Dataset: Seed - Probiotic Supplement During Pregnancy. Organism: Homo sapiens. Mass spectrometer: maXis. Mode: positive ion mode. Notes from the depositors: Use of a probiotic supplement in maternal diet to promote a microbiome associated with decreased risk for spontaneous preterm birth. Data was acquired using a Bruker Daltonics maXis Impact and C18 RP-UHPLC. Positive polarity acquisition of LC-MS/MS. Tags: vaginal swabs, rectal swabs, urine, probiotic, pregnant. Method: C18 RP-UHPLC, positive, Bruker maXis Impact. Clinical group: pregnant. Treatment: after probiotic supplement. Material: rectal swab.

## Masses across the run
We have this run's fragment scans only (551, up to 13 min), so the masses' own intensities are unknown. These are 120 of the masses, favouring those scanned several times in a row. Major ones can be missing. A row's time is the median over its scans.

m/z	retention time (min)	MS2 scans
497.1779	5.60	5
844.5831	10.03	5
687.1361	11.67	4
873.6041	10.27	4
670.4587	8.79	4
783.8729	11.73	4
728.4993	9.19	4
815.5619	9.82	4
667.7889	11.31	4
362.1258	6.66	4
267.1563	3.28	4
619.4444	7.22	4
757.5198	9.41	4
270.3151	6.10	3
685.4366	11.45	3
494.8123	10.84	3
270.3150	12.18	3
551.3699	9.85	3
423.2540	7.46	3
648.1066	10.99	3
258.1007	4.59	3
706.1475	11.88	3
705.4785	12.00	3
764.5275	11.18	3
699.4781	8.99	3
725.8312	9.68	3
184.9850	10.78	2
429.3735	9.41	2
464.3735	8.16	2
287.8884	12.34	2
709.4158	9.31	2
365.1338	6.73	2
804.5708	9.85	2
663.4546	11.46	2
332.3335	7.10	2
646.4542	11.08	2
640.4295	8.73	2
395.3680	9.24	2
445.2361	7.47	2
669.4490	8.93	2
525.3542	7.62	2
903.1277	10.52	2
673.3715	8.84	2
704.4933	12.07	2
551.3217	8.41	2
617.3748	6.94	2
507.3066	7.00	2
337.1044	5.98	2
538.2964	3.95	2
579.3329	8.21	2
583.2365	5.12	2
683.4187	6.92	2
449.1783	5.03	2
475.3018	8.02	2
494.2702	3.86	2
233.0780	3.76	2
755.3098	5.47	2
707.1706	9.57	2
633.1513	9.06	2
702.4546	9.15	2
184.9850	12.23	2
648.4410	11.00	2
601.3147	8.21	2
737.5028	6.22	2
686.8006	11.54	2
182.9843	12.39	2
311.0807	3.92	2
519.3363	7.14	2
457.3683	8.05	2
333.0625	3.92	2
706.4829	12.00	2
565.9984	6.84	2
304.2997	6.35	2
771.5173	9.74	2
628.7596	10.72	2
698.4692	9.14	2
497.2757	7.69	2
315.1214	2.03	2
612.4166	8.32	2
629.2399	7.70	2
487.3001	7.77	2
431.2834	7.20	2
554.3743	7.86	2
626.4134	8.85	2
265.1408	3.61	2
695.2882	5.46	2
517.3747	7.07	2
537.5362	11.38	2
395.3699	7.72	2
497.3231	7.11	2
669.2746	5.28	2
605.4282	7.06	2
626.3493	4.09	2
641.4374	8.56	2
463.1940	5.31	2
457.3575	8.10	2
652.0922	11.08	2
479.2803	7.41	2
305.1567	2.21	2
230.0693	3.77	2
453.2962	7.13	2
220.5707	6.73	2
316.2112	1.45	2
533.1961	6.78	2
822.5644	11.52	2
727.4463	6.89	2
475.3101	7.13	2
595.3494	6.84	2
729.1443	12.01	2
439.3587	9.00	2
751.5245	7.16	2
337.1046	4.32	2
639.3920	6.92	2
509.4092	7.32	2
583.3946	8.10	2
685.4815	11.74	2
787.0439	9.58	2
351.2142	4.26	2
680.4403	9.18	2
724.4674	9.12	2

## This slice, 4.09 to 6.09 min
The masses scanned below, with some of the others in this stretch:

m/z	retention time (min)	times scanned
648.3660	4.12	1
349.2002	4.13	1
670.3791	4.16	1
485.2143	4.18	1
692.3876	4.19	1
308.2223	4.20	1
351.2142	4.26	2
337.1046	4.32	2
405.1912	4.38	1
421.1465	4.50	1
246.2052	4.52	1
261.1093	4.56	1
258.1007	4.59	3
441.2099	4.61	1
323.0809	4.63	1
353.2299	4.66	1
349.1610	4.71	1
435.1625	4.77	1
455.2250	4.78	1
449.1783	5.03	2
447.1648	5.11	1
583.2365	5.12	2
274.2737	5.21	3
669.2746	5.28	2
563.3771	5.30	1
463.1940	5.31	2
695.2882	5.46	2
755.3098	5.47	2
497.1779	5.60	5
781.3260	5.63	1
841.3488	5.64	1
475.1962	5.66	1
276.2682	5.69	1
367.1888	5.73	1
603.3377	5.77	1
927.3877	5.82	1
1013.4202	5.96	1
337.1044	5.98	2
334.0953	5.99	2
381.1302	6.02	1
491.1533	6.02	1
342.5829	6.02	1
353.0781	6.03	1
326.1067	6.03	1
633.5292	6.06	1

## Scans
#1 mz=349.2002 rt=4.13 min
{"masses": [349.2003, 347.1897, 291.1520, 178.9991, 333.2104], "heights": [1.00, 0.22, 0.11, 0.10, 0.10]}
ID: Ion formula probably C18H30NaO5+. Another ion of the same compound would help confirm this.

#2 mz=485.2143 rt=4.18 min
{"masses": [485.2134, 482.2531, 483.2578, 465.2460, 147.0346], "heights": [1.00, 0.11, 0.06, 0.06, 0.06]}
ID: Ion formula probably C25H34NaO8+. Another ion of the same compound would help confirm this.

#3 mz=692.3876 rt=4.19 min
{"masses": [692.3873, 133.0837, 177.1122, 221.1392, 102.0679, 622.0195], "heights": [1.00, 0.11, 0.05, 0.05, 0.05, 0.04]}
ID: Ion formula probably C33H58NO14+.

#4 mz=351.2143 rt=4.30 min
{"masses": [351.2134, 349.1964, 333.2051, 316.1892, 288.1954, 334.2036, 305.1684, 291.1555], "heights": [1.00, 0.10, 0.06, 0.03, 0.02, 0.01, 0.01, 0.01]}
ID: Ion formula probably C18H32NaO5+.

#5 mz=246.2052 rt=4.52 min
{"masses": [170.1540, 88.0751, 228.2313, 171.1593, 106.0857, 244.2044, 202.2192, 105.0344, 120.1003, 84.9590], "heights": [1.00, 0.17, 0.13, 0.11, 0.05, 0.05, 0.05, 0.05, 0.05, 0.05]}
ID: Likely formula C13H27NO3 ([M+H]+, ion C13H28NO3+).
Annotated peaks:
  202.2192: C12H28NO+ (CO2 lost)
  170.1540: C10H20NO+ (C3H8O2 lost)
  120.1003: C5H14NO2+
  106.0857: C4H12NO2+
  88.0751: C4H10NO+

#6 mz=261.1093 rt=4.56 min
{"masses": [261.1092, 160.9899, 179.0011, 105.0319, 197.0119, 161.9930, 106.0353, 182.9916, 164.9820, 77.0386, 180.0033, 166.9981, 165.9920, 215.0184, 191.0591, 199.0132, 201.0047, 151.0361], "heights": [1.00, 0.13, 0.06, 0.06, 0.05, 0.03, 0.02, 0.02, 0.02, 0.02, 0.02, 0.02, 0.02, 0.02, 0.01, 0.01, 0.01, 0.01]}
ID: Likely calcium adduct ion: CaC10H23NO2S+.

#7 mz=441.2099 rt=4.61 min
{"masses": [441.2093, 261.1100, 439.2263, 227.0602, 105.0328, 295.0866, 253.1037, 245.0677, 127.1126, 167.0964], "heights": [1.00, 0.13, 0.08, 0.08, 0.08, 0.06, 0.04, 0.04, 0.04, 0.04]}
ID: Likely formula C20H34O9 ([M+Na]+, ion C20H34NaO9+). This scan alone may not settle the call.
Annotated peaks:
  441.2093: precursor
  261.1100: C13H18NaO4+
  253.1037: C11H18NaO5+
  245.0677: C10H13O7+
  127.1126: C8H15O+

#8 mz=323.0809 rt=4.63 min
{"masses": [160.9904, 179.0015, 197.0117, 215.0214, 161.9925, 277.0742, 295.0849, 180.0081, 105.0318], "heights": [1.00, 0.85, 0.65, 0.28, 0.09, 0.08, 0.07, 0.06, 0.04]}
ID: Reads as metal adduct ion.

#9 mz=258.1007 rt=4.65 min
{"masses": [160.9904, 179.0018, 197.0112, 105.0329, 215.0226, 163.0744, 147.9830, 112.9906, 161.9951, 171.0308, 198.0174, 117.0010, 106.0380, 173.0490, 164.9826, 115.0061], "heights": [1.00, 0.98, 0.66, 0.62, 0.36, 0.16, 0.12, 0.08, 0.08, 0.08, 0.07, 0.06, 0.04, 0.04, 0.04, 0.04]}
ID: Reads as metal adduct ion.

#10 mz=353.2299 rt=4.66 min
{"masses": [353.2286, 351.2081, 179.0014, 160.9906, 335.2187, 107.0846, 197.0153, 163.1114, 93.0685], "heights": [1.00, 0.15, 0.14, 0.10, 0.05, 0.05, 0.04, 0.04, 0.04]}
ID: Ion formula probably C18H34NaO5+. This scan alone may not settle the call.

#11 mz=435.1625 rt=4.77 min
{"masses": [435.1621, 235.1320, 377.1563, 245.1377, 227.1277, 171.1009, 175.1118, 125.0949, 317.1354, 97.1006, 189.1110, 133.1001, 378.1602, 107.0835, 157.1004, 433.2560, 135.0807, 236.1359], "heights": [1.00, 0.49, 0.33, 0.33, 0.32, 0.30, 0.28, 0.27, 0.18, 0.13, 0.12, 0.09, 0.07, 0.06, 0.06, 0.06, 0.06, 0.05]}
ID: Ion formula probably C20H28NaO9+. This scan alone may not settle the call.
Annotated peaks:
  435.1621: precursor
  189.1110: C9H17O4+
  175.1118: C12H15O+
  135.0807: C9H11O+
  97.1006: C7H13+

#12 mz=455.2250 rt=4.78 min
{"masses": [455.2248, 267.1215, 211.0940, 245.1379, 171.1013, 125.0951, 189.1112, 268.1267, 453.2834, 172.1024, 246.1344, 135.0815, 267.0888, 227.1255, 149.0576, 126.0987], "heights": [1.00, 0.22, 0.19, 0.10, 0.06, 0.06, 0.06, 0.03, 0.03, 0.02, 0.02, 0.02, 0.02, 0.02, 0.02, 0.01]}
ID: Ion formula probably C21H36NaO9+.
Annotated peaks:
  455.2248: precursor
  211.0940: C9H16NaO4+
  189.1112: C9H17O4+
  149.0576: C7H10NaO2+
  135.0815: C9H11O+

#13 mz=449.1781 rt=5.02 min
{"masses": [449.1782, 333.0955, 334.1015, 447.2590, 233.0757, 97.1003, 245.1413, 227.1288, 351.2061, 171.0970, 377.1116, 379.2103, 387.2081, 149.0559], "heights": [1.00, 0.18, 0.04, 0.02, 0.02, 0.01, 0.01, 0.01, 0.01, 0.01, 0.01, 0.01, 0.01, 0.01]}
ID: Ion formula probably C21H30NaO9+. This scan alone may not settle the call.
Annotated peaks:
  449.1782: precursor
  333.0955: C15H18NaO7+
  245.1413: C12H21O5+
  227.1288: C12H19O4+
  149.0559: C7H10NaO2+
  97.1003: C7H13+

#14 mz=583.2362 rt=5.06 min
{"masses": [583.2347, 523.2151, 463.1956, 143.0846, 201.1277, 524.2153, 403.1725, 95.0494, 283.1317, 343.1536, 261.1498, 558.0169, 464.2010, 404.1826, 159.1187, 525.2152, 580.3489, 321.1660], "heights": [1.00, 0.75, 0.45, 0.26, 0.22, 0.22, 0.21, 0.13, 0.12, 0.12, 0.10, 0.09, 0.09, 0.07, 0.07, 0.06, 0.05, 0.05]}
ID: Ion formula probably C26H40NaO13+.
Annotated peaks:
  583.2347: precursor
  523.2151: C24H36NaO11+ (C2H4O2 lost)
  403.1725: C20H28NaO7+
  343.1536: C18H24NaO5+
  321.1660: C16H26NaO5+
  261.1498: C16H21O3+
  159.1187: C12H15+
  95.0494: C6H7O+

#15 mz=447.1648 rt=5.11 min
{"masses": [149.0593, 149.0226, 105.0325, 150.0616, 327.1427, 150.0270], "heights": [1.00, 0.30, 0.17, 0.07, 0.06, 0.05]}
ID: Likely formula C23H26O9 ([M+H]+, ion C23H27O9+).
Candidates for C23H26O9 [M+H]+, with the chance of each:
  O=C(OCCOCCOCCOCCOC(=O)c1ccccc1C(=O)O)c1ccccc1 (in silico) 13%
  O=C(OCCOCCOC(=O)c1ccccc1C(=O)OCCOCCO)c1ccccc1 (in silico) 6%
  something else 81%
Annotated peaks:
  327.1427: C16H23O7+
  149.0593: C9H9O2+
  149.0226: C8H5O3+
  105.0325: C7H5O+

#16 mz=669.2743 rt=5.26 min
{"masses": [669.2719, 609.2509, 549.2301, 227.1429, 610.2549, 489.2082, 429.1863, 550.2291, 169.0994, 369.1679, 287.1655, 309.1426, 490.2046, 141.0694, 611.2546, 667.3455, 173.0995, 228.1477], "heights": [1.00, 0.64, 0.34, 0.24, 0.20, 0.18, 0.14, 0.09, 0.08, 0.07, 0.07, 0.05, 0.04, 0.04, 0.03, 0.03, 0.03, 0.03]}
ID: Likely formula C30H46O15 ([M+Na]+, ion C30H46NaO15+). This scan alone may not settle the call.
Annotated peaks:
  669.2719: precursor
  609.2509: C28H42NaO13+ (C2H4O2 lost)
  489.2082: C24H34NaO9+
  429.1863: C22H30NaO7+
  369.1679: C20H26NaO5+

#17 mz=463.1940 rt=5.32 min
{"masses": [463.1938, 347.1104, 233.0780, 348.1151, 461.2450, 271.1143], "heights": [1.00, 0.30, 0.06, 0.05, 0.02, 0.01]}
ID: Likely formula C22H32O9 ([M+Na]+, ion C22H32NaO9+).
Annotated peaks:
  463.1938: precursor
  347.1104: C16H20NaO7+
  271.1143: C11H20NaO6+
  233.0780: C11H14NaO4+

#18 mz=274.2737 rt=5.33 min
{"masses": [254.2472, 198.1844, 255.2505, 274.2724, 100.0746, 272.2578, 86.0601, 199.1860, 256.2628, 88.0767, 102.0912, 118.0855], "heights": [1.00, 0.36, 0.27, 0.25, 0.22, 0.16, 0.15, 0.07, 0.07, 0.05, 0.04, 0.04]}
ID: The ion is C16H36NO2+.

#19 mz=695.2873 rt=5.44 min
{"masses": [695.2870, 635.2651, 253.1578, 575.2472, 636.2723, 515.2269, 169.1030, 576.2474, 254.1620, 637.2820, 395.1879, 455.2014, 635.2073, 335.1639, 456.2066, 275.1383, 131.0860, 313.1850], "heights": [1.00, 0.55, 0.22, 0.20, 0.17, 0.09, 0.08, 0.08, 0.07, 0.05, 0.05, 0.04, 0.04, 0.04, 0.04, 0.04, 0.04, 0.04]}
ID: Precursor loses C2H4O2 to 635.2651, C6H12O6 to 515.2269. Tentative formulas, best first: C29H47N2O17+ 0.09. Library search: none.

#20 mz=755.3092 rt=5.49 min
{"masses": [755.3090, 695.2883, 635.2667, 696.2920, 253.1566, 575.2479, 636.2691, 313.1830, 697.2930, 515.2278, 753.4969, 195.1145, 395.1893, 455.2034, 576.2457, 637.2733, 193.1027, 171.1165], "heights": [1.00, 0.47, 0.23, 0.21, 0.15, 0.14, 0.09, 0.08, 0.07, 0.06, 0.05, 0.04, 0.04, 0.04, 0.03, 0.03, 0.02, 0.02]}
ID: Ion formula probably C34H52NaO17+.
Annotated peaks:
  755.3090: precursor
  695.2883: C32H48NaO15+ (C2H4O2 lost)
  575.2479: C28H40NaO11+
  455.2034: C24H32NaO7+
  193.1027: C15H13+

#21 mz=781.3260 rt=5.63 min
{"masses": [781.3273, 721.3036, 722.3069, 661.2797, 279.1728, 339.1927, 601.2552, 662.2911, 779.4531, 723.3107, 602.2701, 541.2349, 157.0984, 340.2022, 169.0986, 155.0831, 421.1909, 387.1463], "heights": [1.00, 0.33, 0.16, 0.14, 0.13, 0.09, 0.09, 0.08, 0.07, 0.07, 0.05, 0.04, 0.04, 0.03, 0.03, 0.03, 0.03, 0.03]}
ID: Likely formula C36H54O17 ([M+Na]+, ion C36H54NaO17+). This scan alone may not settle the call.
Annotated peaks:
  781.3273: precursor
  721.3036: C34H50NaO15+ (C2H4O2 lost)
  601.2552: C28H41O14+

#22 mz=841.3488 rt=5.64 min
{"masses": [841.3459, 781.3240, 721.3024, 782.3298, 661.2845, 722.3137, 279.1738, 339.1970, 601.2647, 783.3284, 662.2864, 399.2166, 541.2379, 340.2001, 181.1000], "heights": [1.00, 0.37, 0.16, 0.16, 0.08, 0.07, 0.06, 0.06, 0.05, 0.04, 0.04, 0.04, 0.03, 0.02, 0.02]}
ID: Precursor loses C2H4O2 to 781.3240, C6H12O6 to 661.2845. Formula: undetermined. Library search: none.

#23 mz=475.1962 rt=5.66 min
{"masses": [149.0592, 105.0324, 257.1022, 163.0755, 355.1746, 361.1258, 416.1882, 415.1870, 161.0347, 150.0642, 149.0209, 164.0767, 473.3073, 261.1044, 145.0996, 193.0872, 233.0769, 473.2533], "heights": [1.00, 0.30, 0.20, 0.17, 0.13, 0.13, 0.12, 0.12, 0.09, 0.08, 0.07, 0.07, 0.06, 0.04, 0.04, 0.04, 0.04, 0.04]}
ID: Likely formula C25H30O9 ([M+H]+, ion C25H31O9+). Class: Benzene and substituted derivatives. Another ion of the same compound would help confirm this.
Annotated peaks:
  361.1258: C19H21O7+
  355.1746: C18H27O7+
  257.1022: C12H17O6+
  193.0872: C11H13O3+
  163.0755: C10H11O2+
  149.0592: C9H9O2+
  145.0996: C11H13+
  105.0324: C7H5O+

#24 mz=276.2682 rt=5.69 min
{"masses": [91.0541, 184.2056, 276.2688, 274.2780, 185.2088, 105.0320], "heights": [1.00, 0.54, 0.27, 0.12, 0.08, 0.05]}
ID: [M]+ of C19H34N; a weak lead is Benzyl-dimethyl-decylammonium, CCCCCCCCCC[N+](C)(C)Cc1ccccc1 or something close to it. Class: Benzene and substituted derivatives.
Annotated peaks:
  276.2688: precursor
  184.2056: C12H26N+ (C7H8 lost)
  91.0541: C7H7+

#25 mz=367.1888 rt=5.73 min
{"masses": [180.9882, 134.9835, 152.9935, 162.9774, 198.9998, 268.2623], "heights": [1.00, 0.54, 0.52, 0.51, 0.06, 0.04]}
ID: Likely formula C16H31O7P ([M+H]+, ion C16H32O7P+). Class: Organic phosphonic acids and derivatives. This scan alone may not settle the call.
Annotated peaks:
  198.9998: C4H8O7P+
  180.9882: C4H6O6P+
  152.9935: C3H6O5P+
  134.9835: C3H4O4P+

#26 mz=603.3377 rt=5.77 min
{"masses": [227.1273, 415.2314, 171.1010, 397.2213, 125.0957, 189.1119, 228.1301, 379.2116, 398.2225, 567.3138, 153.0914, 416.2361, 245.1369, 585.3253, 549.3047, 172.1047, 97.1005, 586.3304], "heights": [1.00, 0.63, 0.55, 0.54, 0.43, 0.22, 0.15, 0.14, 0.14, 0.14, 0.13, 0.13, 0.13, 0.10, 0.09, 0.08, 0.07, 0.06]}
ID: Ion formula probably C30H51O12+.
Annotated peaks:
  585.3253: C30H49O11+ (H2O lost)
  567.3138: C30H47O10+ (2 H2O lost)
  549.3047: C30H45O9+ (3 H2O lost)
  415.2314: C21H35O8+
  397.2213: C21H33O7+
  379.2116: C21H31O6+
  245.1369: C12H21O5+
  227.1273: C12H19O4+
  189.1119: C9H17O4+
  171.1010: C9H15O3+
  153.0914: C9H13O2+
  125.0957: C8H13O+
  97.1005: C7H13+

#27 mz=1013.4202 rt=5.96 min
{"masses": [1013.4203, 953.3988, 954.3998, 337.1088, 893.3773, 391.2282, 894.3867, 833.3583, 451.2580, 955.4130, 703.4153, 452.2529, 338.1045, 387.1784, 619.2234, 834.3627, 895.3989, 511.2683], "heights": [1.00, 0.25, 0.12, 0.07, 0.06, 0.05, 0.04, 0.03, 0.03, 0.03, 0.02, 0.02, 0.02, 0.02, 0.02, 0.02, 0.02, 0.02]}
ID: Precursor loses C2H4O2 to 953.3988, C6H12O6 to 833.3583. Formula: undetermined. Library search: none.

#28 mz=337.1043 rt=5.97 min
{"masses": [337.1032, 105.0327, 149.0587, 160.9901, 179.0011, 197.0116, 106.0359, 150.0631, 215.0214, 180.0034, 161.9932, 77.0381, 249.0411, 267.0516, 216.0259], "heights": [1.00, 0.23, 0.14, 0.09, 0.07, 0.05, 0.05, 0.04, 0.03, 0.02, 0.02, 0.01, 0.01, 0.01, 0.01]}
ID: Likely Diethylene glycol dibenzoate, O=C(OCCOCCOC(=O)c1ccccc1)c1ccccc1 (C18H18O5, [M+Na]+).
Candidates for C18H18O5 [M+Na]+, with the chance of each:
  Diethylene glycol dibenzoate, O=C(OCCOCCOC(=O)c1ccccc1)c1ccccc1 87%
  something else 13%

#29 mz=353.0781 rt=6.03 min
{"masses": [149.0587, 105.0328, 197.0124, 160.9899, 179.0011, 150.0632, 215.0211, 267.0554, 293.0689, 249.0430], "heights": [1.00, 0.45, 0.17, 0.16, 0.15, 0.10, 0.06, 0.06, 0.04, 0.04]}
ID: Comes out with scan 28, and together they fit one molecule, C18H18O5, as [M+Na]+ there and [M+K]+ here. Likely Diethylene glycol dibenzoate, O=C(OCCOCCOC(=O)c1ccccc1)c1ccccc1 (C18H18O5, [M+K]+).
Candidates for C18H18O5 [M+K]+, with the chance of each:
  Diethylene glycol dibenzoate, O=C(OCCOCCOC(=O)c1ccccc1)c1ccccc1 87%
  something else 13%
Annotated peaks:
  149.0587: C9H9O2+
  105.0328: C7H5O+ benzoyl

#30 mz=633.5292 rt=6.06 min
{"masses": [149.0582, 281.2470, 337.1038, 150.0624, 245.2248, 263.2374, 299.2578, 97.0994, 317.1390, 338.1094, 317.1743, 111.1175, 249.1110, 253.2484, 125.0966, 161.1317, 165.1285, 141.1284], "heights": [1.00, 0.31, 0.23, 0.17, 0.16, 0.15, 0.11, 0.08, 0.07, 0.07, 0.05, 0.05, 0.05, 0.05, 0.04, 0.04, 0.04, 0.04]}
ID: Ion formula probably C36H73O8+. This scan alone may not settle the call.
Annotated peaks:
  299.2578: C18H35O3+
  281.2470: C18H33O2+
  263.2374: C18H31O+
  245.2248: C18H29+
  165.1285: C11H17O+
  161.1317: C12H17+
  149.0582: C9H9O2+
  141.1284: C9H17O+
  125.0966: C8H13O+
  111.1175: C8H15+
  97.0994: C7H13+

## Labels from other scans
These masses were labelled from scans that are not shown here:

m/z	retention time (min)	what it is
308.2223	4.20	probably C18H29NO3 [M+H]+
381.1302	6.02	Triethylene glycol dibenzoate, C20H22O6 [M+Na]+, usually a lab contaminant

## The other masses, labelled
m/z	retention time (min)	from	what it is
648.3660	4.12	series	probably a PEG-type polymer or detergent, in a series 44.026 Da apart in neutral mass
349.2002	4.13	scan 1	tentatively C18H30NaO5+
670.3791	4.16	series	probably a PEG-type polymer or detergent, in a series 44.026 Da apart in neutral mass
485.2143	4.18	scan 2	tentatively C25H34NaO8+
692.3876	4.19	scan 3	tentatively C33H58NO14+, in a PEG-type series, so probably a contaminant
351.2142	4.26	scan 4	tentatively C18H32NaO5+
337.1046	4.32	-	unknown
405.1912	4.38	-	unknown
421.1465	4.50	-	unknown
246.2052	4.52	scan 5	probably C13H27NO3 [M+H]+
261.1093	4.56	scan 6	probably a calcium adduct ion
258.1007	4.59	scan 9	probably a metal adduct ion
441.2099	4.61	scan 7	probably C20H34O9 [M+Na]+
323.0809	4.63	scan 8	probably a metal adduct ion
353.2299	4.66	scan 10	tentatively C18H34NaO5+
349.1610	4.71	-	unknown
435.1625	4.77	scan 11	tentatively C20H28NaO9+
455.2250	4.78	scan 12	tentatively C21H36NaO9+
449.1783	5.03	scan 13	tentatively C21H30NaO9+
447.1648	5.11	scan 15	probably C23H26O9 [M+H]+
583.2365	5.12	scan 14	tentatively C26H40NaO13+
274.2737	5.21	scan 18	probably C16H36NO2+
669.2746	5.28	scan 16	probably C30H46O15 [M+Na]+
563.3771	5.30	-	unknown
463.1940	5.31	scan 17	probably C22H32O9 [M+Na]+
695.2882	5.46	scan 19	unknown
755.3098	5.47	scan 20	tentatively C34H52NaO17+
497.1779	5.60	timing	probably [M+Na]+ of the molecule that gives 475.1962 (C25H30O9)
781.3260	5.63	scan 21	probably C36H54O17 [M+Na]+
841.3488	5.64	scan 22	unknown
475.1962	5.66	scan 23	probably C25H30O9 [M+H]+
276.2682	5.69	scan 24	tentatively Benzyl-dimethyl-decylammonium or an isomer, C19H34N [M]+, usually a lab contaminant
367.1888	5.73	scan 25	probably C16H31O7P [M+H]+
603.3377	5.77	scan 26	tentatively C30H51O12+
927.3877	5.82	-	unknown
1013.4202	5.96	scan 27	unknown
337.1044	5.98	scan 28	likely Diethylene glycol dibenzoate, C18H18O5 [M+Na]+, usually a lab contaminant
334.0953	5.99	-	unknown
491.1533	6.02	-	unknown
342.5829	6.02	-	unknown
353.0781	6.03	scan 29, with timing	probably [M+K]+ of the molecule that gives 337.1044 (likely Diethylene glycol dibenzoate), usually a lab contaminant
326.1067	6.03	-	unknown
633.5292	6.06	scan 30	tentatively C36H73O8+

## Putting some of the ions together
- At 5.66 min, 2 masses probably come from one molecule, C25H30O9: 475.1962 [M+H]+ and 497.1779 [M+Na]+.
- At 5.98 min, 2 masses probably come from one molecule, likely Diethylene glycol dibenzoate (C18H18O5), usually a lab contaminant: 337.1044 [M+Na]+ and 353.0781 [M+K]+.